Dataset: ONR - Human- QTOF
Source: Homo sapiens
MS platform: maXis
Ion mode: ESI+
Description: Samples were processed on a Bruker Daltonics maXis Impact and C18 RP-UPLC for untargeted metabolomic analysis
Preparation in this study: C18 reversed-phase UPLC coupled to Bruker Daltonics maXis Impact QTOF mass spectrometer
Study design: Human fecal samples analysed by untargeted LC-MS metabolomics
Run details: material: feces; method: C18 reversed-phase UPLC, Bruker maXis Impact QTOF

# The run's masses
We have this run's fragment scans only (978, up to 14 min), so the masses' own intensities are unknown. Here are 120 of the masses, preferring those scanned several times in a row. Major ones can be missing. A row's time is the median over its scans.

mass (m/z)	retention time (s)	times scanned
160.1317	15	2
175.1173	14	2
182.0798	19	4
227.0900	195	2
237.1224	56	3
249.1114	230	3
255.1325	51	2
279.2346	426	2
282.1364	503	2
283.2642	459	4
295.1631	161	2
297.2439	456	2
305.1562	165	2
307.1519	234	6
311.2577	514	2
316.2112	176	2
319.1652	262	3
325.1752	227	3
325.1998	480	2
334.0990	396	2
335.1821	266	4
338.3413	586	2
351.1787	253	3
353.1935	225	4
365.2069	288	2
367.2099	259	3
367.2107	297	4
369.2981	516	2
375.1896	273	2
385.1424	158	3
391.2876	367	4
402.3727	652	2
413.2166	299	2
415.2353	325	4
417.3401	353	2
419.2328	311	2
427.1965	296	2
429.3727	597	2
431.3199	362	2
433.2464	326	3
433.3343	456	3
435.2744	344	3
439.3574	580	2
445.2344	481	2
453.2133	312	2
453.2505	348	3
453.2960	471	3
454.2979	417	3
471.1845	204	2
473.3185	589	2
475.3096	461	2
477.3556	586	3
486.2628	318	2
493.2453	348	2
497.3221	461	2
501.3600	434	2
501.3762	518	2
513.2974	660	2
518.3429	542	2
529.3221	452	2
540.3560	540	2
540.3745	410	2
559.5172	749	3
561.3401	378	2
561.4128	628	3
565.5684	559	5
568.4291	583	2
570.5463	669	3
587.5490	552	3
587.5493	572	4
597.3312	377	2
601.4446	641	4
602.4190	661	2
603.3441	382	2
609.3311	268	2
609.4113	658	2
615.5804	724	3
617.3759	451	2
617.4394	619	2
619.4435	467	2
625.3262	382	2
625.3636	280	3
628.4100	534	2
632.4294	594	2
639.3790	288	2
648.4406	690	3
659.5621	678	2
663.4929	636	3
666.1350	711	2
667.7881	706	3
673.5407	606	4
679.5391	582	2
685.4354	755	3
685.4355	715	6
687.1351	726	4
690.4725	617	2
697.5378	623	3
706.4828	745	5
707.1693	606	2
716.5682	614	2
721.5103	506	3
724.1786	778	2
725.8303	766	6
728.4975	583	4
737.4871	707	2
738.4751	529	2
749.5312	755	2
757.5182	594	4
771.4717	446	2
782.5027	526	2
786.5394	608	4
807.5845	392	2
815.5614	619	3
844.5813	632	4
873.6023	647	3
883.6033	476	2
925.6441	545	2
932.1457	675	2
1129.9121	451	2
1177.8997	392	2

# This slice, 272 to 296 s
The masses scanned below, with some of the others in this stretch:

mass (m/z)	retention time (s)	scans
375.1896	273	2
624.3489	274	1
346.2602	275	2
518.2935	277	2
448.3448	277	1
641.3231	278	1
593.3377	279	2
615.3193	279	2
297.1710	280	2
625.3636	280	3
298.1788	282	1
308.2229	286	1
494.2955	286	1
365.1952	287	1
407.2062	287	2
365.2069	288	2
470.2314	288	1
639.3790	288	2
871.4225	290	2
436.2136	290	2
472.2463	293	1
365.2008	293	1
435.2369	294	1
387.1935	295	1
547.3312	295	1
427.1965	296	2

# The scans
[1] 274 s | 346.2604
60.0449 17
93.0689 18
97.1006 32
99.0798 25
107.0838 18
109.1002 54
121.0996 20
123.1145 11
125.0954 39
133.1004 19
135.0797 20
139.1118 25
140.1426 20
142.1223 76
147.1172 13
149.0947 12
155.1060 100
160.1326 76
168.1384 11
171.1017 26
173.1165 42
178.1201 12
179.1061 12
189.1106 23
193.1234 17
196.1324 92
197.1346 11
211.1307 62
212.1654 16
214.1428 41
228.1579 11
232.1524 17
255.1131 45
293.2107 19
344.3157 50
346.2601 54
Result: Ion C18H36NO5+, likely [M+H]+ of C18H35NO5; structure open. A better scan would help confirm this. (p = 0.78)

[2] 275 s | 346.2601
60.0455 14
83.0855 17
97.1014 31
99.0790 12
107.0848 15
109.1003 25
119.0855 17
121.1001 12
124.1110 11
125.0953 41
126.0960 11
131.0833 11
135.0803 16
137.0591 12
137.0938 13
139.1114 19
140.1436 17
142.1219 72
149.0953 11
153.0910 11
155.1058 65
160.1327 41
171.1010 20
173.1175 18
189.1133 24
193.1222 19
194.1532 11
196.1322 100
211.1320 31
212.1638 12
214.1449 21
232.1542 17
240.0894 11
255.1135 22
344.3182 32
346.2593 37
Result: Fragment formulas: 155.1058 C9H15O2+, 142.1219 C8H16NO+. Ion C18H36NO5+, likely [M+H]+ of C18H35NO5; structure open. (p = 0.81)

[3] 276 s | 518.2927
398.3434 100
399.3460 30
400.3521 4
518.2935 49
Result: Best ion formula, uncertain: C27H45NNaO5S+. Some main peaks are unassigned, so the spectrum may be mixed.

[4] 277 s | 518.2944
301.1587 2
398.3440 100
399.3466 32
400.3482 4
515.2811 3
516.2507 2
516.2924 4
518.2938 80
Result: Best ion formula, uncertain: C27H45NNaO5S+. Some main peaks are unassigned, so the spectrum may be mixed.

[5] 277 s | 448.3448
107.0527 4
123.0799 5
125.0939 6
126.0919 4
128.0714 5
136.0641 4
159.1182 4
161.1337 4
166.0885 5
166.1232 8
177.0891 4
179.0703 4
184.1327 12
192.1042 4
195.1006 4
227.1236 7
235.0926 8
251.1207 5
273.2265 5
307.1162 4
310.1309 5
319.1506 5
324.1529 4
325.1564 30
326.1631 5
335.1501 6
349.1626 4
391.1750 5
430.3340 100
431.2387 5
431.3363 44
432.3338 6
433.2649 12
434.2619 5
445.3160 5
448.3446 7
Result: Precursor loses H2O to 430.3340. Best ion formula, uncertain: C27H46NO4+. A better scan would help confirm this. (p = 0.83)

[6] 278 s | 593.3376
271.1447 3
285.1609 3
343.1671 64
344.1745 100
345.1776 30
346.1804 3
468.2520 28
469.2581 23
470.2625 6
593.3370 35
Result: Ion C33H45N4O6+, likely [M+H]+ of C33H44N4O6; structure open. (p = 0.73).
Candidates for C33H44N4O6 [M+H]+, with the chance of each: CCC1=C(C)C(Cc2[nH]c(C=C3N=C(CC4NC(=O)C(C)C4CC)C(C)=C3CCC(=O)O)c(CCC(=O)O)c2C)NC1=O (in silico) (0.16) | not listed (0.84)

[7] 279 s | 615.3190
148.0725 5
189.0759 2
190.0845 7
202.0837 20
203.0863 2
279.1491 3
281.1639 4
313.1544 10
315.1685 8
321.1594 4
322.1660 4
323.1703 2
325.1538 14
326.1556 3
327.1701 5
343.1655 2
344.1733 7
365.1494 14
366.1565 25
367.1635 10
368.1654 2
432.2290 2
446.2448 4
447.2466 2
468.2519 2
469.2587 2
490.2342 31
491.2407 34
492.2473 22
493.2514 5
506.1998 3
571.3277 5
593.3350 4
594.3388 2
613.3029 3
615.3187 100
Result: Appears at about the same time as scan 6, and together they fit one molecule, C33H44N4O6, as [M+H]+ there and [M+Na]+ here. Precursor loses CO2 to 571.3277. [M+Na]+ of C33H44N4O6; best candidate, uncertain: Urobilinogen, CCC1=C(C)C(Cc2[nH]c(Cc3[nH]c(CC4NC(=O)C(C)=C4CC)c(C)c3CCC(=O)O)c(CCC(=O)O)c2C)NC1=O. (p = 0.60).
Candidates for C33H44N4O6 [M+Na]+, with the chance of each: Urobilinogen, CCC1=C(C)C(Cc2[nH]c(Cc3[nH]c(CC4NC(=O)C(C)=C4CC)c(C)c3CCC(=O)O)c(CCC(=O)O)c2C)NC1=O (0.60) | CCC1=C(C)C(Cc2[nH]c(Cc3[nH]c(CC4NC(=O)C(CC)=C4C)c(C)c3CCC(=O)O)c(CCC(=O)O)c2C)NC1=O (0.05) | not listed (0.35)

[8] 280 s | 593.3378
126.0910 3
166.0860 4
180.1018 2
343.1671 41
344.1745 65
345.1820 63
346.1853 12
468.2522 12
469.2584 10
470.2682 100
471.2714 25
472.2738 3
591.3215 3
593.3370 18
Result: Appears at about the same time as scan 7, and together they fit one molecule, C33H44N4O6, as [M+Na]+ there and [M+H]+ here. The ion is then C33H45N4O6+.
Candidates for C33H44N4O6 [M+H]+, with the chance of each: Urobilinogen, CCC1=C(C)C(Cc2[nH]c(Cc3[nH]c(CC4NC(=O)C(C)=C4CC)c(C)c3CCC(=O)O)c(CCC(=O)O)c2C)NC1=O (0.49) | CCC1=C(C)C(Cc2[nH]c(Cc3[nH]c(CC4NC(=O)C(CC)=C4C)c(C)c3CCC(=O)O)c(CCC(=O)O)c2C)NC1=O (0.03) | CCC=C(C)C(Cc1[nH]c(C=C2N=C(CC3NC(=O)C(C)=C3CC)C(C)=C2CCC(=O)O)c(CCC(=O)O)c1C)NC=O (0.03) | not listed (0.45)

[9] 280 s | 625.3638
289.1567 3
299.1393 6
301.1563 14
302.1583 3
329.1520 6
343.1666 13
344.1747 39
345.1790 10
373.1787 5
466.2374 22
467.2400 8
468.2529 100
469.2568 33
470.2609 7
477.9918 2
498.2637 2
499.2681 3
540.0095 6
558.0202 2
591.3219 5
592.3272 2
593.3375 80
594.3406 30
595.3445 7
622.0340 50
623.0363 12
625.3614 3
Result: Ion C34H49N4O7+, likely [M+H]+ of C34H48N4O7; structure open. (p = 0.94)

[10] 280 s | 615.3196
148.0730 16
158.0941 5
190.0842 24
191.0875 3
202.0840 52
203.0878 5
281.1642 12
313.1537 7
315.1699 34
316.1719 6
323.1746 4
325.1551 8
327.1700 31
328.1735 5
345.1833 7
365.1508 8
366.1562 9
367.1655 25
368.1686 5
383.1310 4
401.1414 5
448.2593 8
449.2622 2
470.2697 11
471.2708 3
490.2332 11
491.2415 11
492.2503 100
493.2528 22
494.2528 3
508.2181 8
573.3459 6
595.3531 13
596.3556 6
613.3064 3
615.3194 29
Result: Comes out with scan 6, and together they fit one molecule, C33H44N4O6, as [M+H]+ there and [M+Na]+ here. The ion is then C33H44N4NaO6+.
Candidates for C33H44N4O6 [M+Na]+, with the chance of each: Urobilinogen, CCC1=C(C)C(Cc2[nH]c(Cc3[nH]c(CC4NC(=O)C(C)=C4CC)c(C)c3CCC(=O)O)c(CCC(=O)O)c2C)NC1=O (0.48) | CCC1=C(C)C(Cc2[nH]c(Cc3[nH]c(CC4NC(=O)C(CC)=C4C)c(C)c3CCC(=O)O)c(CCC(=O)O)c2C)NC1=O (0.05) | not listed (0.47)

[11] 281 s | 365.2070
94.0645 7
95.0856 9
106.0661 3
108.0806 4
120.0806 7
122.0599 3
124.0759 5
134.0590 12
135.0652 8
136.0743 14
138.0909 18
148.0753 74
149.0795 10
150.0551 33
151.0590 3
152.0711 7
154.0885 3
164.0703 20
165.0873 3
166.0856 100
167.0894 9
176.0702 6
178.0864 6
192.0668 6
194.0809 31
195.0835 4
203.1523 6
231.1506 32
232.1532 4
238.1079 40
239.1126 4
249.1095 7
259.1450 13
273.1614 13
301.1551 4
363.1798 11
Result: Best ion formula, uncertain: C19H29N2O5+. A better scan would help confirm this. (p = 0.71)

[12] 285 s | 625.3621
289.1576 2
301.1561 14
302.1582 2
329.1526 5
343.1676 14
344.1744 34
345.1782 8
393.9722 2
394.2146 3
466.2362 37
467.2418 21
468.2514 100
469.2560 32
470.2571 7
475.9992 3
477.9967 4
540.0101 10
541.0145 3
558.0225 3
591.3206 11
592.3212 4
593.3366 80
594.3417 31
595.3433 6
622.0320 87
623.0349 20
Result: Fragment formulas: 593.3366 C33H45N4O6+, 344.1744 C22H22N3O+. Ion C34H49N4O7+, likely [M+H]+ of C34H48N4O7; structure open. (p = 0.94)

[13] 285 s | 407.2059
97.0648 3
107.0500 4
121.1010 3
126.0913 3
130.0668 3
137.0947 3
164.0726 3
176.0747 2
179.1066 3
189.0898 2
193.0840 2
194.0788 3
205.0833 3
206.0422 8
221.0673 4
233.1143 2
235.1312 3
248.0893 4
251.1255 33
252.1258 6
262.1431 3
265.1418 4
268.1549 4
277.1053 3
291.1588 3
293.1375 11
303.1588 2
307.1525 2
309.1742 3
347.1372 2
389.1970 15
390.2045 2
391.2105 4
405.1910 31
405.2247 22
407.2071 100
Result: Best ion formula, uncertain: C20H32NaO7+. A better scan would help confirm this.

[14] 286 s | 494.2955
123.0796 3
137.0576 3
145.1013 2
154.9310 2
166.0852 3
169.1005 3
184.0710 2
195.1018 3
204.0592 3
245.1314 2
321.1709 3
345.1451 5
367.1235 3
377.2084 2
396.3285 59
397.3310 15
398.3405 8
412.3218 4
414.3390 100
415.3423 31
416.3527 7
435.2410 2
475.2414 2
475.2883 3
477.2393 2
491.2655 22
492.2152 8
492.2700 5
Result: Precursor loses SO3 to 414.3390. Ion C27H44NO5S+, likely [M+H]+ of C27H43NO5S; structure open. (p = 0.77)

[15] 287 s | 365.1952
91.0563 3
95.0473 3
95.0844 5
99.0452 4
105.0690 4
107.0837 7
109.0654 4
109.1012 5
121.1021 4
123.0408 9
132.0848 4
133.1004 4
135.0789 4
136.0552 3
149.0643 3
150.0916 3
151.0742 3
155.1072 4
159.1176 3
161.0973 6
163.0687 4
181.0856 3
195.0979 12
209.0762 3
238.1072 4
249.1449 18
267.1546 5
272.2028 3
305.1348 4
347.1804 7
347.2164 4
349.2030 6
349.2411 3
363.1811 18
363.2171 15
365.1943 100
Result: Precursor loses H2O to 347.1804. Best ion formula, uncertain: C18H30NaO6+. A better scan would help confirm this. (p = 0.69)

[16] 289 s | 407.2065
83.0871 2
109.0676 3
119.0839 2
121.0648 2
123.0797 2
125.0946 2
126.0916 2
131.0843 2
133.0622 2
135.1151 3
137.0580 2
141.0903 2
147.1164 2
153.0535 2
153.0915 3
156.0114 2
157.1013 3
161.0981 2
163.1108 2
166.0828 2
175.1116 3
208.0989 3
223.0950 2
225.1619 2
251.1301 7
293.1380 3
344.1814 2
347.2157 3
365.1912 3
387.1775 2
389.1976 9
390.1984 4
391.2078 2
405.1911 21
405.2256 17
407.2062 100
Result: Precursor loses C2H2O to 365.1912. Best ion formula, uncertain: C20H32NaO7+. A better scan would help confirm this.

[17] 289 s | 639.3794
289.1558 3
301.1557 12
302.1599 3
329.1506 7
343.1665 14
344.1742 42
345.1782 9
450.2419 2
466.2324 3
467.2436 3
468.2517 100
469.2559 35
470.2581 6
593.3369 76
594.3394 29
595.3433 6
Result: Assigned ions: 593.3369 C33H45N4O6+, 468.2517 C26H34N3O5+, 344.1742 C22H22N3O+. Ion C35H51N4O7+, likely [M+H]+ of C35H50N4O7; structure open. (p = 0.93)

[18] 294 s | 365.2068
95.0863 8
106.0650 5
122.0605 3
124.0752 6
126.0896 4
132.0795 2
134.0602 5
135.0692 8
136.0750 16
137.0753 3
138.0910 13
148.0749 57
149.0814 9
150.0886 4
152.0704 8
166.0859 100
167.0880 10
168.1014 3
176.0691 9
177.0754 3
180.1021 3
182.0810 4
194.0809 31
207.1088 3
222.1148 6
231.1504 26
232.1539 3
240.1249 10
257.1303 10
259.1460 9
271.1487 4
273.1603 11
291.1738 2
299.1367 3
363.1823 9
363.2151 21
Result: Best ion formula, uncertain: C19H29N2O5+. A better scan would help confirm this. (p = 0.72)

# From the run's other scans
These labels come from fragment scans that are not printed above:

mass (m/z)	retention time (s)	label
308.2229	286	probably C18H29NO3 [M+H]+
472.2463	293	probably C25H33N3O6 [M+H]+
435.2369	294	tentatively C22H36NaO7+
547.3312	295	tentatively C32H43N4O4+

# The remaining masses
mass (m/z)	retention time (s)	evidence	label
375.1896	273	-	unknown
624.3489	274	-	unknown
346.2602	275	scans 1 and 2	probably C18H35NO5 [M+H]+
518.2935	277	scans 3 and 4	tentatively C27H45NNaO5S+ (the spectrum may be mixed)
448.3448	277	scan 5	tentatively C27H46NO4+
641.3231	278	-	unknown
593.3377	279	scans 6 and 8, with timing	probably [M+H]+ of the molecule that gives 615.3193 (tentatively Urobilinogen)
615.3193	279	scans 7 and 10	tentatively Urobilinogen, C33H44N4O6 [M+Na]+
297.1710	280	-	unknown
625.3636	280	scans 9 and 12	probably C34H48N4O7 [M+H]+
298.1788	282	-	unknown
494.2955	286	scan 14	probably C27H43NO5S [M+H]+
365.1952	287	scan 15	tentatively C18H30NaO6+
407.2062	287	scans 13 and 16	tentatively C20H32NaO7+
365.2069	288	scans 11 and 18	tentatively C19H29N2O5+
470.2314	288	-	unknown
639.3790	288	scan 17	probably C35H50N4O7 [M+H]+
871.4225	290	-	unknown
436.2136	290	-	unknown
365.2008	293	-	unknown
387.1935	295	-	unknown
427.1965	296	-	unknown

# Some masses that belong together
- At 279 s, 2 masses probably come from one molecule, tentatively Urobilinogen (C33H44N4O6): 615.3193 [M+Na]+ and 593.3377 [M+H]+.